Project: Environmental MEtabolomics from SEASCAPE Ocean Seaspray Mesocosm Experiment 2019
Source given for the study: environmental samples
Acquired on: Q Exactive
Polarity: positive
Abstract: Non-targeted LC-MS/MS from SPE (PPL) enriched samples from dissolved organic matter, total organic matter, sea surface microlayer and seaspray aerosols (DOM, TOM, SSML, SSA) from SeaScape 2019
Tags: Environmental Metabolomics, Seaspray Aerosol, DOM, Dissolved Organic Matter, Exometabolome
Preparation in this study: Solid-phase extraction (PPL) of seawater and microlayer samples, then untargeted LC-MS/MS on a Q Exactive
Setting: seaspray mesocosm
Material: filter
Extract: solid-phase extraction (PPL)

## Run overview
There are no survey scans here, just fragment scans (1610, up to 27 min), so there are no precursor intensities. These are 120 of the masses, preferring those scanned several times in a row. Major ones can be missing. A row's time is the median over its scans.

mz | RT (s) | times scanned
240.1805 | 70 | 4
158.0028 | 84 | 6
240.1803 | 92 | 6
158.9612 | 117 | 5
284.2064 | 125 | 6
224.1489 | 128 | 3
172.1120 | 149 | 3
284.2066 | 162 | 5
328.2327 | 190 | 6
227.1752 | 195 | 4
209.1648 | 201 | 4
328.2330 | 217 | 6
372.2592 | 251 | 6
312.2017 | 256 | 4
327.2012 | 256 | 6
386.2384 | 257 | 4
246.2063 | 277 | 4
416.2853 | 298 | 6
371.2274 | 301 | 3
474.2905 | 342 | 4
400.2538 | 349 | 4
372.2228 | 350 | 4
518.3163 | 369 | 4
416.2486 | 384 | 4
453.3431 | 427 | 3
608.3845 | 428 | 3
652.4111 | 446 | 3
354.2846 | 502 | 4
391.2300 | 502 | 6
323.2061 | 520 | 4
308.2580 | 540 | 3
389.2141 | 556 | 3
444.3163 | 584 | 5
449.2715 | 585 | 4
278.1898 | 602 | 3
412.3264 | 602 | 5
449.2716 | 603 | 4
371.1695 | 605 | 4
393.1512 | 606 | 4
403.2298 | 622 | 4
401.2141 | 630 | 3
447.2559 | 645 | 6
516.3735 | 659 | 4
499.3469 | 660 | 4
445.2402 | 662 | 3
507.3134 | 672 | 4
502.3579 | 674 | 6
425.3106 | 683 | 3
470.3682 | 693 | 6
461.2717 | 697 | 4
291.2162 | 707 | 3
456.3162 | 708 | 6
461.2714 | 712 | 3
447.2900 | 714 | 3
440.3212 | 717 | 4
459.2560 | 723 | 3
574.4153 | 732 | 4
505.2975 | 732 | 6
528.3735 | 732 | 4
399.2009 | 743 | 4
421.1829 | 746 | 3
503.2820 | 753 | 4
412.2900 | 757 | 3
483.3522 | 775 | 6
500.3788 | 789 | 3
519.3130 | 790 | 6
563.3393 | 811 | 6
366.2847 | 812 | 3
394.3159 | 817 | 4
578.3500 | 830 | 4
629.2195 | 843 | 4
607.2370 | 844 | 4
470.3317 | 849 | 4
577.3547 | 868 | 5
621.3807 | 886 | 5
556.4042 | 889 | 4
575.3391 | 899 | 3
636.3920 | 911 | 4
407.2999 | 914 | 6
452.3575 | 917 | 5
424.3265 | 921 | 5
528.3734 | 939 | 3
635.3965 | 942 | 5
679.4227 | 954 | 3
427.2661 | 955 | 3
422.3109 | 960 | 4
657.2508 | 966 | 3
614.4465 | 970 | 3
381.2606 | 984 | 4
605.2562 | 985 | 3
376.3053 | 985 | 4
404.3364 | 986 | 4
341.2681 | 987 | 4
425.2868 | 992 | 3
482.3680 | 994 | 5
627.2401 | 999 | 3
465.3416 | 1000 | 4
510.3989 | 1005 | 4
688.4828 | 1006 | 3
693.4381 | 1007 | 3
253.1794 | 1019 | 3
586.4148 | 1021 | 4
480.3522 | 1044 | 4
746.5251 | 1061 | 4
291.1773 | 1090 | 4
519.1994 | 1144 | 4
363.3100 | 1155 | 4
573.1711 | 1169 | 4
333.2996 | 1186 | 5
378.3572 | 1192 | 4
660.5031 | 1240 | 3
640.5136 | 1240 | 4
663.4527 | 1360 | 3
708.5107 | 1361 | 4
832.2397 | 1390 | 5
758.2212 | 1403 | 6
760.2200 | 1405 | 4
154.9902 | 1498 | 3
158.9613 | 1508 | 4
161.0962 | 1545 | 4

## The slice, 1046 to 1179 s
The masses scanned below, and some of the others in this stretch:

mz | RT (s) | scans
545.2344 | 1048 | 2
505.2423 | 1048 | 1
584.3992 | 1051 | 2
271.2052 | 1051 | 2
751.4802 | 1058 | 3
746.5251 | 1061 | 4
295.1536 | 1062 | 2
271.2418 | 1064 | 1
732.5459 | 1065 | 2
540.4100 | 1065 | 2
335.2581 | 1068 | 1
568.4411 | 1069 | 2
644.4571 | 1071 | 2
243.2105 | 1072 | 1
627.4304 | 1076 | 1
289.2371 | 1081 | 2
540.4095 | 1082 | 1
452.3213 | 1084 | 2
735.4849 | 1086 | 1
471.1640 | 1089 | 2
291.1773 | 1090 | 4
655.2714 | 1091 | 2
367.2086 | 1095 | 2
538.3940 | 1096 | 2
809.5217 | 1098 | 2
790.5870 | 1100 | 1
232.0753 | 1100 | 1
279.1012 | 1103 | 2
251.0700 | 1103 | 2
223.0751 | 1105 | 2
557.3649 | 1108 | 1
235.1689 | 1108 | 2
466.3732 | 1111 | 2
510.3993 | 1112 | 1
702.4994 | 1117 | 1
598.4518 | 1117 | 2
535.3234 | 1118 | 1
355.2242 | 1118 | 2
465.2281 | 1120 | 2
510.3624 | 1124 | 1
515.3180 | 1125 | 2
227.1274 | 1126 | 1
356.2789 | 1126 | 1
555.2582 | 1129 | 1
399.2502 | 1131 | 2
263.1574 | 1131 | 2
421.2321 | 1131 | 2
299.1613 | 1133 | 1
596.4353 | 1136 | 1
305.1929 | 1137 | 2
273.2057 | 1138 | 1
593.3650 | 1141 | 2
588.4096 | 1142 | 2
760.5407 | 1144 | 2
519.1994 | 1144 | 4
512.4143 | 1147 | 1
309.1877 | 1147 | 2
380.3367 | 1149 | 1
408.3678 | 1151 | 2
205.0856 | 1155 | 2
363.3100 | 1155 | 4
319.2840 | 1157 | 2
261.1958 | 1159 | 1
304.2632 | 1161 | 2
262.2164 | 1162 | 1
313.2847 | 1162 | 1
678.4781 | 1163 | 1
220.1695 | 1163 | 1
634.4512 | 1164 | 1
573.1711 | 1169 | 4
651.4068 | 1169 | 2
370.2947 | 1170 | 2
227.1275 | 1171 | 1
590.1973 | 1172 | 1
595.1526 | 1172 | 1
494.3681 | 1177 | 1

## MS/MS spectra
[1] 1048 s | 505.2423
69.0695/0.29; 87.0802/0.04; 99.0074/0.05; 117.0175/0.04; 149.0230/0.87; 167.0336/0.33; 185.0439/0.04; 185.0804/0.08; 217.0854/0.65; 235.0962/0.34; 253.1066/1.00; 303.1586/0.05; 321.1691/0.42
Best ion formula, uncertain: C27H37O9+.
Peak assignments: 321.1691 = C18H25O5+; 303.1586 = C18H23O4+; 253.1066 = C13H17O5+; 235.0962 = C13H15O4+; 217.0854 = C13H13O3+; 185.0804 = C9H13O4+; 185.0439 = C8H9O5+; 167.0336 = C8H7O4+; 149.0230 = C8H5O3+; 99.0074 = C4H3O3+; 87.0802 = C5H11O+; 69.0695 = C5H9+

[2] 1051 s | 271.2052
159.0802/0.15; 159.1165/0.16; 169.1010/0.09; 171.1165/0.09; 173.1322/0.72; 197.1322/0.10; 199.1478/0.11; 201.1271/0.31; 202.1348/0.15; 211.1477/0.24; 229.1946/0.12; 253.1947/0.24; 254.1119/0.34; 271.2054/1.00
Composition C19H27O+; not identified further.
Peak assignments: 271.2054 = precursor; 253.1947 = C19H25+; 229.1946 = C17H25+; 211.1477 = C16H19+; 202.1348 = C14H18O+•; 201.1271 = C14H17O+; 199.1478 = C15H19+; 197.1322 = C15H17+; 173.1322 = C13H17+; 171.1165 = C13H15+; 169.1010 = C13H13+; 159.1165 = C12H15+; 159.0802 = C11H11O+

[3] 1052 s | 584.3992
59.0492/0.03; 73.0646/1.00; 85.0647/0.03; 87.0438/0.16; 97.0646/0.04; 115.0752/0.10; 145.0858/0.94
Tentative formulas, best first: C28H58NO11+, score 0.51. If right, neutral C28H54O11, [M+NH4]+. Under C28H58NO11+: fragments: 145.0858 C7H13O3+, 115.0752 C6H11O2+, 87.0438 C4H7O2+, 73.0646 C4H9O+. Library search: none.

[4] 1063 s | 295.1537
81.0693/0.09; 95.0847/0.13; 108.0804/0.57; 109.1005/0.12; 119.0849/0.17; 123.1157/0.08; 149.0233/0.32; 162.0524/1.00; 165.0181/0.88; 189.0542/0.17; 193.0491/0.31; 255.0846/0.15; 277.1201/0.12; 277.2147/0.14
Best ion formula, uncertain: C16H23O5+.
Peak assignments: 193.0491 = C10H9O4+; 165.0181 = C8H5O4+; 149.0233 = C8H5O3+; 123.1157 = C9H15+; 119.0849 = C9H11+; 109.1005 = C8H13+; 95.0847 = C7H11+; 81.0693 = C6H9+

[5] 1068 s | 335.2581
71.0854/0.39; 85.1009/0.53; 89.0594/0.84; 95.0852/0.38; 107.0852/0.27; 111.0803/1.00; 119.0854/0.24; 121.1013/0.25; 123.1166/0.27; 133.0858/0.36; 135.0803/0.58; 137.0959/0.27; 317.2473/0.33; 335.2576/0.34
Ion C21H35O3+, likely [M+H]+ of C21H34O3; structure open.
Peak assignments: 335.2576 = precursor; 317.2473 = C21H33O2+; 137.0959 = C9H13O+; 135.0803 = C9H11O+; 123.1166 = C9H15+; 121.1013 = C9H13+; 119.0854 = C9H11+; 111.0803 = C7H11O+; 107.0852 = C8H11+; 95.0852 = C7H11+; 85.1009 = C6H13+; 71.0854 = C5H11+

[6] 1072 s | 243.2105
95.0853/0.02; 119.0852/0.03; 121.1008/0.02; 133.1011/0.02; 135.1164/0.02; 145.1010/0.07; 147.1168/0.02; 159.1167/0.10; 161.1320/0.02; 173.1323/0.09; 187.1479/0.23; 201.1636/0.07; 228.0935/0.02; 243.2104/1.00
Composition C18H27+; not identified further.
Ranked candidates: 0.06 CC(=CCO)C1=CC2=C(CCCC1)CCCC2(C)C as [M+H-H2O]+; 0.04 CC1=CCC2(O)C(C)(C)C3CC1C2(C)CC3=C(C)C as [M+H-H2O]+; 0.03 C=C1C=C2CCC3CCCC2(C3C)C2C1C2(C)C as [M+H]+; 0.87 none of these
Peak assignments: 243.2104 = precursor; 201.1636 = C15H21+; 187.1479 = C14H19+; 173.1323 = C13H17+; 161.1320 = C12H17+; 159.1167 = C12H15+; 147.1168 = C11H15+; 145.1010 = C11H13+; 135.1164 = C10H15+; 133.1011 = C10H13+; 121.1008 = C9H13+; 119.0852 = C9H11+; 95.0853 = C7H11+

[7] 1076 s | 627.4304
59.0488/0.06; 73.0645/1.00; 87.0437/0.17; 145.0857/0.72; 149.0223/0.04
Best ion formula, uncertain: C31H63O12+. This ion alone may not settle the call.
Peak assignments: 145.0857 = C7H13O3+; 87.0437 = C4H7O2+; 73.0645 = C4H9O+; 59.0488 = C3H7O+

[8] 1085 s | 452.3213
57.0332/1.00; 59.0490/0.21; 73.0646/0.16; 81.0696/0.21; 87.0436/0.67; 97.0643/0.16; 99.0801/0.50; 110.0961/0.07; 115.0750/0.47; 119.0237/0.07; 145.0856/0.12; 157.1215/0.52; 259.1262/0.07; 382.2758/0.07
Ion C22H46NO8+, likely [M+NH4]+ of C22H42O8; structure open.
Peak assignments: 157.1215 = C9H17O2+; 145.0856 = C7H13O3+; 115.0750 = C6H11O2+; 99.0801 = C6H11O+; 97.0643 = C6H9O+; 87.0436 = C4H7O2+; 81.0696 = C6H9+; 73.0646 = C4H9O+; 59.0490 = C3H7O+; 57.0332 = C3H5O+

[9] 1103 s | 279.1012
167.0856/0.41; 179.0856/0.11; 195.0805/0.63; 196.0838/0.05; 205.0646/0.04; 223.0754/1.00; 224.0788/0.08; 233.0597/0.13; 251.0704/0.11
Ion C18H15O3+, likely [M+H]+ of C18H14O3; structure open.
Ranked candidates for C18H14O3 [M+H]+: 0.34 2-ethoxy-3-phenylnaphthalene-1,4-dione, CCOC1=C(c2ccccc2)C(=O)c2ccccc2C1=O; 0.12 2-ethoxy-6-phenylnaphthalene-1,4-dione, CCOC1=CC(=O)c2cc(-c3ccccc3)ccc2C1=O; 0.05 2-(4-ethoxyphenyl)naphthalene-1,4-dione, CCOc1ccc(C2=CC(=O)c3ccccc3C2=O)cc1; 0.03 2-ethoxy-5-phenylnaphthalene-1,4-dione, CCOC1=CC(=O)c2c(cccc2-c2ccccc2)C1=O; 0.46 none of these
Peak assignments: 251.0704 = C16H11O3+; 233.0597 = C16H9O2+; 223.0754 = C15H11O2+; 195.0805 = C14H11O+; 179.0856 = C14H11+; 167.0856 = C13H11+

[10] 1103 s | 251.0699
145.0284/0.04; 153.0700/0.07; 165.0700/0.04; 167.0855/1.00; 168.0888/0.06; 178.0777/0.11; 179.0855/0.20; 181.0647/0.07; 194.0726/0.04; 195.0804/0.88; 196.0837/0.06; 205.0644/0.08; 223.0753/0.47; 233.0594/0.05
Composition C16H11O3+; not identified further.
Peak assignments: 233.0594 = C16H9O2+; 223.0753 = C15H11O2+; 205.0644 = C15H9O+; 195.0804 = C14H11O+; 181.0647 = C13H9O+; 179.0855 = C14H11+; 178.0777 = C14H10+•; 167.0855 = C13H11+; 153.0700 = C12H9+; 145.0284 = C9H5O2+

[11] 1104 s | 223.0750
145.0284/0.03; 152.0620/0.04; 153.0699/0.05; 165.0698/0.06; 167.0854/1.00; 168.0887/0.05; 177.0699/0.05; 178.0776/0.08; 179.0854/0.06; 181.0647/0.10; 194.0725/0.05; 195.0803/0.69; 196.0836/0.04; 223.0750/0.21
Composition C15H11O2+; not identified further.
Peak assignments: 223.0750 = precursor; 195.0803 = C14H11O+; 181.0647 = C13H9O+; 179.0854 = C14H11+; 177.0699 = C14H9+; 167.0854 = C13H11+; 165.0698 = C13H9+; 153.0699 = C12H9+

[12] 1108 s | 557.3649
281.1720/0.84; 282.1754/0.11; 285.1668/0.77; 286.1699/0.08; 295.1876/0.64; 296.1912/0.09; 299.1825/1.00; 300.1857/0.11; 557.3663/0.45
Ion C28H54NaO9+, likely [M+Na]+ of C28H54O9; structure open.
Peak assignments: 557.3663 = precursor; 299.1825 = C14H28NaO5+; 295.1876 = C15H28NaO4+; 285.1668 = C13H26NaO5+; 281.1720 = C14H26NaO4+

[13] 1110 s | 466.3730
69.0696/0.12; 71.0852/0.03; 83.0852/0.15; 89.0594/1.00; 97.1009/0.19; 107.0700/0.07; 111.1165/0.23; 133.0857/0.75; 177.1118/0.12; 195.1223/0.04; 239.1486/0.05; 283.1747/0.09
Ion C24H52NO7+, likely [M+NH4]+ of C24H48O7; structure open. Class: Organooxygen compounds.
Ranked candidates for C24H48O7 [M+NH4]+: 0.08 CCCCCCCCCCC=COCCOCCOCCOCCOCCOCCO (in silico); 0.05 OCCOCCOCCOCCOCCOCCOC1CCCCCCCCCCC1 (in silico); 0.87 none of these
Peak assignments: 283.1747 = C12H27O7+; 239.1486 = C10H23O6+; 111.1165 = C8H15+; 107.0700 = C4H11O3+; 97.1009 = C7H13+; 83.0852 = C6H11+; 69.0696 = C5H9+

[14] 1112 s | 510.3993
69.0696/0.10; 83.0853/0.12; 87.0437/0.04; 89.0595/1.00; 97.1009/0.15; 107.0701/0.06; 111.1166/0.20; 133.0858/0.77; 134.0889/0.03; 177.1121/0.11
Ion C26H56NO8+, likely [M+NH4]+ of C26H52O8; structure open. Class: Organooxygen compounds.
Ranked candidates for C26H52O8 [M+NH4]+: 0.12 CCCCCCCCC=CCCOCCOCCOCCOCCOCCOCCOCCO (in silico); 0.05 2-decyl-1,4,7,10,13,16,19,22-octaoxacyclotetracosane, CCCCCCCCCCC1COCCOCCOCCOCCOCCOCCOCCO1; 0.83 none of these
Peak assignments: 177.1121 = C8H17O4+; 133.0858 = C6H13O3+; 111.1166 = C8H15+; 107.0701 = C4H11O3+; 97.1009 = C7H13+; 89.0595 = C4H9O2+; 83.0853 = C6H11+; 69.0696 = C5H9+

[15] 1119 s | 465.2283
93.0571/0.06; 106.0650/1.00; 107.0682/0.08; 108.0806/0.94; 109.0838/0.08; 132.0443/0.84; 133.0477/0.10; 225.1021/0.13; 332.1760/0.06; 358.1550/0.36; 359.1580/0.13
Ion C29H29N4O2+, likely [M+H]+ of C29H28N4O2; structure open. Class: Benzene and substituted derivatives.
Peak assignments: 358.1550 = C22H20N3O2+; 225.1021 = C14H13N2O+; 132.0443 = C8H6NO+; 108.0806 = C7H10N+; 106.0650 = C7H8N+

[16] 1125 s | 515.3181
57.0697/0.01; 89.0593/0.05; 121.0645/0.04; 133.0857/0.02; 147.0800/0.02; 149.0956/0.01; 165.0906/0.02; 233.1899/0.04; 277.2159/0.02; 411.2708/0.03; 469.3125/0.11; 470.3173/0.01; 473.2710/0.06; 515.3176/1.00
Ion C25H48NaO9+, likely [M+Na]+ of C25H48O9; structure open. This ion alone may not settle the call.
Peak assignments: 515.3176 = precursor; 473.2710 = C22H42NaO9+; 469.3125 = C24H46NaO7+; 411.2708 = C21H40NaO6+; 277.2159 = C18H29O2+; 233.1899 = C16H25O+; 165.0906 = C10H13O2+; 149.0956 = C10H13O+; 147.0800 = C10H11O+; 133.0857 = C6H13O3+; 121.0645 = C8H9O+; 89.0593 = C4H9O2+; 57.0697 = C4H9+

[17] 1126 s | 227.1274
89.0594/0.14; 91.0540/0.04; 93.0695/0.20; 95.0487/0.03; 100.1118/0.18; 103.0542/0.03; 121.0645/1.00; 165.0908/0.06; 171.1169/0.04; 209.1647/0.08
Ion C12H19O4+, likely [M+H]+ of C12H18O4; structure open.
Ranked candidates for C12H18O4 [M+H]+: 0.17 2-[2-(2-phenoxyethoxy)ethoxy]ethanol, OCCOCCOCCOc1ccccc1; 0.83 none of these
Peak assignments: 165.0908 = C10H13O2+; 121.0645 = C8H9O+; 93.0695 = C7H9+; 89.0594 = C4H9O2+

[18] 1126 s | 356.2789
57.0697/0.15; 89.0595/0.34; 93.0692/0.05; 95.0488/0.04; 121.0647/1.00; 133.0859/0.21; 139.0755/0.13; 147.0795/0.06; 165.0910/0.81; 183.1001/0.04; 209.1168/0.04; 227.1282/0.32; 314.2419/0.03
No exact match. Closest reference: MG 18:3 ([M+NH4]+ 370.2952), shifted by -14.0157 (-CH2). Formula C20H34O4, [M+NH4]+. Probably one CH2 fewer (demethylated form or lower homolog); the site is not known.
Peak assignments: 227.1282 = C12H19O4+; 165.0910 = C10H13O2+; 147.0795 = C10H11O+; 139.0755 = C8H11O2+; 121.0647 = C8H9O+; 95.0488 = C6H7O+; 93.0692 = C7H9+; 57.0697 = C4H9+

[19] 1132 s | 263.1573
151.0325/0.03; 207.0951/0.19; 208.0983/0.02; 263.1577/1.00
Ion C15H23N2S+, likely [M+H]+ of C15H22N2S; structure open.
Ranked candidates for C15H22N2S [M+H]+: 0.49 N,N-dibutyl-1,3-benzothiazol-2-amine, CCCCN(CCCC)c1nc2ccccc2s1; 0.03 1-butyl-2-butylsulfanylbenzimidazole, CCCCSc1nc2ccccc2n1CCCC; 0.48 none of these
Peak assignments: 263.1577 = precursor; 207.0951 = C11H15N2S+; 151.0325 = C7H7N2S+

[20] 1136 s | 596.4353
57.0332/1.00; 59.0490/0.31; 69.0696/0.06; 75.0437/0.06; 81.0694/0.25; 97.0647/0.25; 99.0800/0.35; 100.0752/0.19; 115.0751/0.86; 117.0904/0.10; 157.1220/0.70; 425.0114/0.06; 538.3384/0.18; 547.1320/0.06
Ion C30H62NO10+, likely [M+NH4]+ of C30H58O10; structure open. Class: Organooxygen compounds.
Ranked candidates for C30H58O10 [M+NH4]+: 0.18 C=CCOCC(C)OCC(C)OCC(C)OCC(C)OCC(C)OCC(C)OCC(C)OCC(C)OCC1CO1 (in silico); 0.82 none of these
Peak assignments: 157.1220 = C9H17O2+; 117.0904 = C6H13O2+; 115.0751 = C6H11O2+; 99.0800 = C6H11O+; 97.0647 = C6H9O+; 81.0694 = C6H9+; 75.0437 = C3H7O2+; 69.0696 = C5H9+; 59.0490 = C3H7O+; 57.0332 = C3H5O+

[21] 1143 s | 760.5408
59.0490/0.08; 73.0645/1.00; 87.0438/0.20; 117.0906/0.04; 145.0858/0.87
By mass alone: 145.0858 C7H13O3+, 87.0438 C4H7O2+, 73.0645 C4H9O+, 59.0490 C3H7O+. Formula: undetermined. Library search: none.

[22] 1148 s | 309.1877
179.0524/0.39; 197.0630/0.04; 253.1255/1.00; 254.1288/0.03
Best ion formula, uncertain: C18H29O2S+.
Peak assignments: 253.1255 = C14H21O2S+; 179.0524 = C10H11OS+

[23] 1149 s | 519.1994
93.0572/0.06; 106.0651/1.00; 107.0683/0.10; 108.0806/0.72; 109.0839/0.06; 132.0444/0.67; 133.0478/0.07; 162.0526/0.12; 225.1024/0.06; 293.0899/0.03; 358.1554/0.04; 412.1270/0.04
Ion C29H26F3N4O2+, likely [M+H]+ of C29H25F3N4O2; structure open. Class: Benzene and substituted derivatives.
Peak assignments: 162.0526 = C7H7F3N+; 108.0806 = C7H10N+

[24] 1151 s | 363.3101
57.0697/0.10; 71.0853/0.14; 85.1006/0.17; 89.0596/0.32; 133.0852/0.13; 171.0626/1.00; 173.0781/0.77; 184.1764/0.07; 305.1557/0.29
Composition C20H43O5+; not identified further.

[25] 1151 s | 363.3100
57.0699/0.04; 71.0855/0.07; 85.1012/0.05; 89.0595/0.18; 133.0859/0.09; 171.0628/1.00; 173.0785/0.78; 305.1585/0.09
Composition C20H43O5+; not identified further. A better scan would help confirm this.

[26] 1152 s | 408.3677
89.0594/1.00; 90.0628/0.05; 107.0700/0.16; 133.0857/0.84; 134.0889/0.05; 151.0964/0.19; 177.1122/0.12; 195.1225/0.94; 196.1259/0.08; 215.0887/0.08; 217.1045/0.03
[M+NH4]+ of C22H46O5; a weak lead is 2-[2-[2-(2-tetradecoxyethoxy)ethoxy]ethoxy]ethanol, CCCCCCCCCCCCCCOCCOCCOCCOCCO or something close to it. Class: Organooxygen compounds.
Peak assignments: 195.1225 = C8H19O5+; 151.0964 = C6H15O4+; 107.0700 = C4H11O3+

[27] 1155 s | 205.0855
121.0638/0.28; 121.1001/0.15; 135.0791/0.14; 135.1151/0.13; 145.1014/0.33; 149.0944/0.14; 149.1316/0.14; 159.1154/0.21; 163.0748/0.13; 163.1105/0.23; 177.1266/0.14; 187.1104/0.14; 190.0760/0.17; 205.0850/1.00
Composition C12H13O3+; not identified further. A better scan would help confirm this.

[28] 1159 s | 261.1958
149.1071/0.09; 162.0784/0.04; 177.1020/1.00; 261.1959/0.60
Composition C16H25N2O+; not identified further.
Peak assignments: 261.1959 = precursor; 177.1020 = C10H13N2O+; 149.1071 = C9H13N2+

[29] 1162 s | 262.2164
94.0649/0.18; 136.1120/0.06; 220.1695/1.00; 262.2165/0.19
Composition C17H28NO+; not identified further.
Peak assignments: 262.2165 = precursor; 220.1695 = C14H22NO+; 136.1120 = C9H14N+; 94.0649 = C6H8N+

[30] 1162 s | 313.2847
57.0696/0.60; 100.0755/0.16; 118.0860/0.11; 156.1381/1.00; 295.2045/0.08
Ion C18H37N2O2+, likely [M+H]+ of C18H36N2O2; structure open. Class: Carboxylic acids and derivatives.
Ranked candidates for C18H36N2O2 [M+H]+: 0.10 N,N,N',N'-tetrabutyloxamide, CCCCN(CCCC)C(=O)C(=O)N(CCCC)CCCC; 0.07 N,N,N',N'-tetrakis(2-methylpropyl)oxamide, CC(C)CN(CC(C)C)C(=O)C(=O)N(CC(C)C)CC(C)C; 0.83 none of these
Peak assignments: 156.1381 = C9H18NO+; 118.0860 = C5H12NO2+; 100.0755 = C5H10NO+; 57.0696 = C4H9+

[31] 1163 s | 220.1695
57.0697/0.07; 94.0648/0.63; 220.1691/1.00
Ion C14H22NO+, likely [M+H]+ of C14H21NO; structure open.
Peak assignments: 220.1691 = precursor; 94.0648 = C6H8N+; 57.0697 = C4H9+

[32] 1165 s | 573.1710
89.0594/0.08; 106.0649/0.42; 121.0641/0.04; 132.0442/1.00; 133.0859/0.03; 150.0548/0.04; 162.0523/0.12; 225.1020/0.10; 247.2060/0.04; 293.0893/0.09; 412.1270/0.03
[M+H]+ of C29H22F6N4O2; best candidate, uncertain: O=C(Nc1ccc(Cc2ccc(NC(=O)Nc3ccccc3C(F)(F)F)cc2)cc1)Nc1ccccc1C(F)(F)F. Class: Benzene and substituted derivatives.
Ranked candidates for C29H22F6N4O2 [M+H]+: 0.54 O=C(Nc1ccc(Cc2ccc(NC(=O)Nc3ccccc3C(F)(F)F)cc2)cc1)Nc1ccccc1C(F)(F)F; 0.11 O=C(Nc1ccc(Cc2ccc(NC(=O)Nc3cccc(C(F)(F)F)c3)cc2)cc1)Nc1cccc(C(F)(F)F)c1; 0.35 none of these
Peak assignments: 293.0893 = C15H12F3N2O+; 162.0523 = C7H7F3N+; 132.0442 = C8H6NO+; 106.0649 = C7H8N+

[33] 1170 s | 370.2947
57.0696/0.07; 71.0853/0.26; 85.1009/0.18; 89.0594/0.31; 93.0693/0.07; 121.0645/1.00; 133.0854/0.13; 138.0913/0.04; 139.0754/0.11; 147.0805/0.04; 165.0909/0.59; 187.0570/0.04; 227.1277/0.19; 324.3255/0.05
Ion C21H40NO4+, likely [M+NH4]+ of C21H36O4; structure open. Class: Phenol ethers.
Ranked candidates for C21H36O4 [M+NH4]+: 0.29 CCCCCCC(C)(C)c1ccc(OCCOCCOCCO)cc1; 0.71 none of these
Peak assignments: 227.1277 = C12H19O4+; 165.0909 = C10H13O2+; 147.0805 = C10H11O+; 139.0754 = C8H11O2+; 121.0645 = C8H9O+; 93.0693 = C7H9+; 85.1009 = C6H13+; 71.0853 = C5H11+; 57.0696 = C4H9+

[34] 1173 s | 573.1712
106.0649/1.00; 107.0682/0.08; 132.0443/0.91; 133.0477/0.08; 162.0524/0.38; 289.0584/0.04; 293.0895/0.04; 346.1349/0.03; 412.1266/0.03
[M+H]+ of C29H22F6N4O2; best candidate, uncertain: O=C(Nc1ccc(Cc2ccc(NC(=O)Nc3ccccc3C(F)(F)F)cc2)cc1)Nc1ccccc1C(F)(F)F. Class: Benzene and substituted derivatives.
Ranked candidates for C29H22F6N4O2 [M+H]+: 0.56 O=C(Nc1ccc(Cc2ccc(NC(=O)Nc3ccccc3C(F)(F)F)cc2)cc1)Nc1ccccc1C(F)(F)F; 0.11 O=C(Nc1ccc(Cc2ccc(NC(=O)Nc3cccc(C(F)(F)F)c3)cc2)cc1)Nc1cccc(C(F)(F)F)c1; 0.33 none of these
Peak assignments: 293.0895 = C15H12F3N2O+; 162.0524 = C7H7F3N+; 106.0649 = C7H8N+

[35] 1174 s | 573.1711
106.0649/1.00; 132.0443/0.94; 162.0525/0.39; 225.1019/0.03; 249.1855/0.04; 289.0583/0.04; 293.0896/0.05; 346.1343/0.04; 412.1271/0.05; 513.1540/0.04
[M+H]+ of C29H22F6N4O2; best candidate, uncertain: O=C(Nc1ccc(Cc2ccc(NC(=O)Nc3ccccc3C(F)(F)F)cc2)cc1)Nc1ccccc1C(F)(F)F. Class: Benzene and substituted derivatives.
Ranked candidates for C29H22F6N4O2 [M+H]+: 0.56 O=C(Nc1ccc(Cc2ccc(NC(=O)Nc3ccccc3C(F)(F)F)cc2)cc1)Nc1ccccc1C(F)(F)F; 0.11 O=C(Nc1ccc(Cc2ccc(NC(=O)Nc3cccc(C(F)(F)F)c3)cc2)cc1)Nc1cccc(C(F)(F)F)c1; 0.33 none of these
Peak assignments: 412.1271 = C22H17F3N3O2+; 293.0896 = C15H12F3N2O+; 162.0525 = C7H7F3N+; 106.0649 = C7H8N+

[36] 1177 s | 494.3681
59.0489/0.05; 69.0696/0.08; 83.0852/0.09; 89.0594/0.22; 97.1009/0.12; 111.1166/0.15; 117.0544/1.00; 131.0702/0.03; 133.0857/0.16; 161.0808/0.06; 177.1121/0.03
Ion C25H52NO8+, likely [M+NH4]+ of C25H48O8; structure open.
Peak assignments: 161.0808 = C7H13O4+; 133.0857 = C6H13O3+; 117.0544 = C5H9O3+; 111.1166 = C8H15+; 97.1009 = C7H13+; 89.0594 = C4H9O2+; 83.0852 = C6H11+; 69.0696 = C5H9+; 59.0489 = C3H7O+

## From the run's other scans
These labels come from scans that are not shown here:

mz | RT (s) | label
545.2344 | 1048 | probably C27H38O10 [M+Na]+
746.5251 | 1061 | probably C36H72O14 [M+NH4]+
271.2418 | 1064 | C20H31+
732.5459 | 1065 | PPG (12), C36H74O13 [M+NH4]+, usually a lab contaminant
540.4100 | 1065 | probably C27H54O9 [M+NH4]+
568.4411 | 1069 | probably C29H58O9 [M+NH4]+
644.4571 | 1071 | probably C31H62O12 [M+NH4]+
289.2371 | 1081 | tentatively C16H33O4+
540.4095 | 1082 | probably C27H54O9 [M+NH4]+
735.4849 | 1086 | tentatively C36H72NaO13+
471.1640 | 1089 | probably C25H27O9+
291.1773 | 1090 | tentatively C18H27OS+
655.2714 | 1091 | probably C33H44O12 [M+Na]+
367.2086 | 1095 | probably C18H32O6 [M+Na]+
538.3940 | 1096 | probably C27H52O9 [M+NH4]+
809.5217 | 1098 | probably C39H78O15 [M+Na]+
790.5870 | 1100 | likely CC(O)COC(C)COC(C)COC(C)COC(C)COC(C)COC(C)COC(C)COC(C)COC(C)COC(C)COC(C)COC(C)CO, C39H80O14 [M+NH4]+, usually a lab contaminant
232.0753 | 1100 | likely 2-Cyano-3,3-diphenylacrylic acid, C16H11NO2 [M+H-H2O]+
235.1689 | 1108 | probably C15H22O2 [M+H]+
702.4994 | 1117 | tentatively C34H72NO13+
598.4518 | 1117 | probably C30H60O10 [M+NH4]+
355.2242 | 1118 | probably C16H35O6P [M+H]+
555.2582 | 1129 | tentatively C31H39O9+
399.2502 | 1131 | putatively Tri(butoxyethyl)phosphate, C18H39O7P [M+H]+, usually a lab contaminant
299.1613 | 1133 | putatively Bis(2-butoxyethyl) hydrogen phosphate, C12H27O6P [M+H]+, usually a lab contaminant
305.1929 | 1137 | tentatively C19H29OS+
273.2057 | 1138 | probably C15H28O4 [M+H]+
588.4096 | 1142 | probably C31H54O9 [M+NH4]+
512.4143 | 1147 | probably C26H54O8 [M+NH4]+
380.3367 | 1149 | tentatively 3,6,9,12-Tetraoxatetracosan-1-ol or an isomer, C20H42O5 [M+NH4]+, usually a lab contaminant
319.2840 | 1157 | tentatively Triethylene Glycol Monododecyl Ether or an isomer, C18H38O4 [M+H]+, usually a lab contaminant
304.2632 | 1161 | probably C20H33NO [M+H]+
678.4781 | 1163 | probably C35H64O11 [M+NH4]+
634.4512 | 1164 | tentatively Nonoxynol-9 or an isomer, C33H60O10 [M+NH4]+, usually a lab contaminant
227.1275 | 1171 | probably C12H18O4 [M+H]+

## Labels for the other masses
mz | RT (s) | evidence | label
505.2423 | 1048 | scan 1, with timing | probably [M+H-H2O]+ of the molecule that gives 545.2344 (C27H38O10)
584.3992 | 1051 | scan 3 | unknown
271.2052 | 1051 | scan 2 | C19H27O+
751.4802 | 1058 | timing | probably [M+Na]+ of the molecule that gives 746.5251 (C36H72O14)
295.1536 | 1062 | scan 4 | tentatively C16H23O5+
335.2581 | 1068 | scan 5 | probably C21H34O3 [M+H]+
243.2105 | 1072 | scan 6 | C18H27+
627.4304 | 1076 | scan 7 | tentatively C31H63O12+
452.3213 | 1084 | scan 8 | probably C22H42O8 [M+NH4]+
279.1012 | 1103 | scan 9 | probably C18H14O3 [M+H]+
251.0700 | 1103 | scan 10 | C16H11O3+
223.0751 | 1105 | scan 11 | C15H11O2+
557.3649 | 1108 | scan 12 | probably C28H54O9 [M+Na]+
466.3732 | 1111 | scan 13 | probably C24H48O7 [M+NH4]+
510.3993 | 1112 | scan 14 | probably C26H52O8 [M+NH4]+
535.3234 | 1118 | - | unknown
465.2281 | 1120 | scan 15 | probably C29H28N4O2 [M+H]+
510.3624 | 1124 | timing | probably [M+NH4]+ of the molecule that gives 515.3180 (C25H48O9)
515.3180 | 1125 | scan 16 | probably C25H48O9 [M+Na]+
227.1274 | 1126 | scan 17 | probably C12H18O4 [M+H]+
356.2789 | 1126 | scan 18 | probably C20H34O4 [M+NH4]+
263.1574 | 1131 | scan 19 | probably C15H22N2S [M+H]+
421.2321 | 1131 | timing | probably [M+Na]+ of the molecule that gives 399.2502 (putatively Tri(butoxyethyl)phosphate), usually a lab contaminant
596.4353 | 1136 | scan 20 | probably C30H58O10 [M+NH4]+
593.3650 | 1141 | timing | probably [M+Na]+ of the molecule that gives 588.4096 (C31H54O9)
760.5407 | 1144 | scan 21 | unknown
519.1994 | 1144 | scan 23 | probably C29H25F3N4O2 [M+H]+
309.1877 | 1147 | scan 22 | tentatively C18H29O2S+
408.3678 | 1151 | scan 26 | tentatively 2-[2-[2-(2-tetradecoxyethoxy)ethoxy]ethoxy]ethanol or an isomer, C22H46O5 [M+NH4]+, usually a lab contaminant
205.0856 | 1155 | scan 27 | probably C12H13O3+
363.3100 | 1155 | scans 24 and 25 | probably C20H43O5+
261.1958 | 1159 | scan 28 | C16H25N2O+
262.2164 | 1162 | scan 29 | C17H28NO+
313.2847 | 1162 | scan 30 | probably C18H36N2O2 [M+H]+
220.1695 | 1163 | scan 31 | probably C14H21NO [M+H]+
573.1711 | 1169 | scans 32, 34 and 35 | tentatively O=C(Nc1ccc(Cc2ccc(NC(=O)Nc3ccccc3C(F)(F)F)cc2)cc1)Nc1ccccc1C(F)(F)F, C29H22F6N4O2 [M+H]+
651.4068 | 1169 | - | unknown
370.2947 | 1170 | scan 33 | probably C21H36O4 [M+NH4]+
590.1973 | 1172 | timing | probably [M+NH4]+ of the molecule that gives 573.1711 (C29H22F6N4O2)
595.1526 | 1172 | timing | probably [M+Na]+ of the molecule that gives 573.1711 (C29H22F6N4O2)
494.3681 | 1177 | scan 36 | probably C25H48O8 [M+NH4]+

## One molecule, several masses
- At 1048 s, 2 masses probably come from one molecule, C27H38O10: 545.2344 [M+Na]+ and 505.2423 [M+H-H2O]+.
- At 1061 s, 2 masses probably come from one molecule, C36H72O14: 746.5251 [M+NH4]+ and 751.4802 [M+Na]+.
- At 1125 s, 2 masses probably come from one molecule, C25H48O9: 515.3180 [M+Na]+ and 510.3624 [M+NH4]+.
- At 1131 s, 2 masses probably come from one molecule, putatively Tri(butoxyethyl)phosphate (C18H39O7P), usually a lab contaminant: 399.2502 [M+H]+ and 421.2321 [M+Na]+.
- At 1142 s, 2 masses probably come from one molecule, C31H54O9: 588.4096 [M+NH4]+ and 593.3650 [M+Na]+.
- At 1169 s, 3 masses probably come from one molecule, tentatively O=C(Nc1ccc(Cc2ccc(NC(=O)Nc3ccccc3C(F)(F)F)cc2)cc1)Nc1ccccc1C(F)(F)F (C29H22F6N4O2): 573.1711 [M+H]+, 595.1526 [M+Na]+ and 590.1973 [M+NH4]+.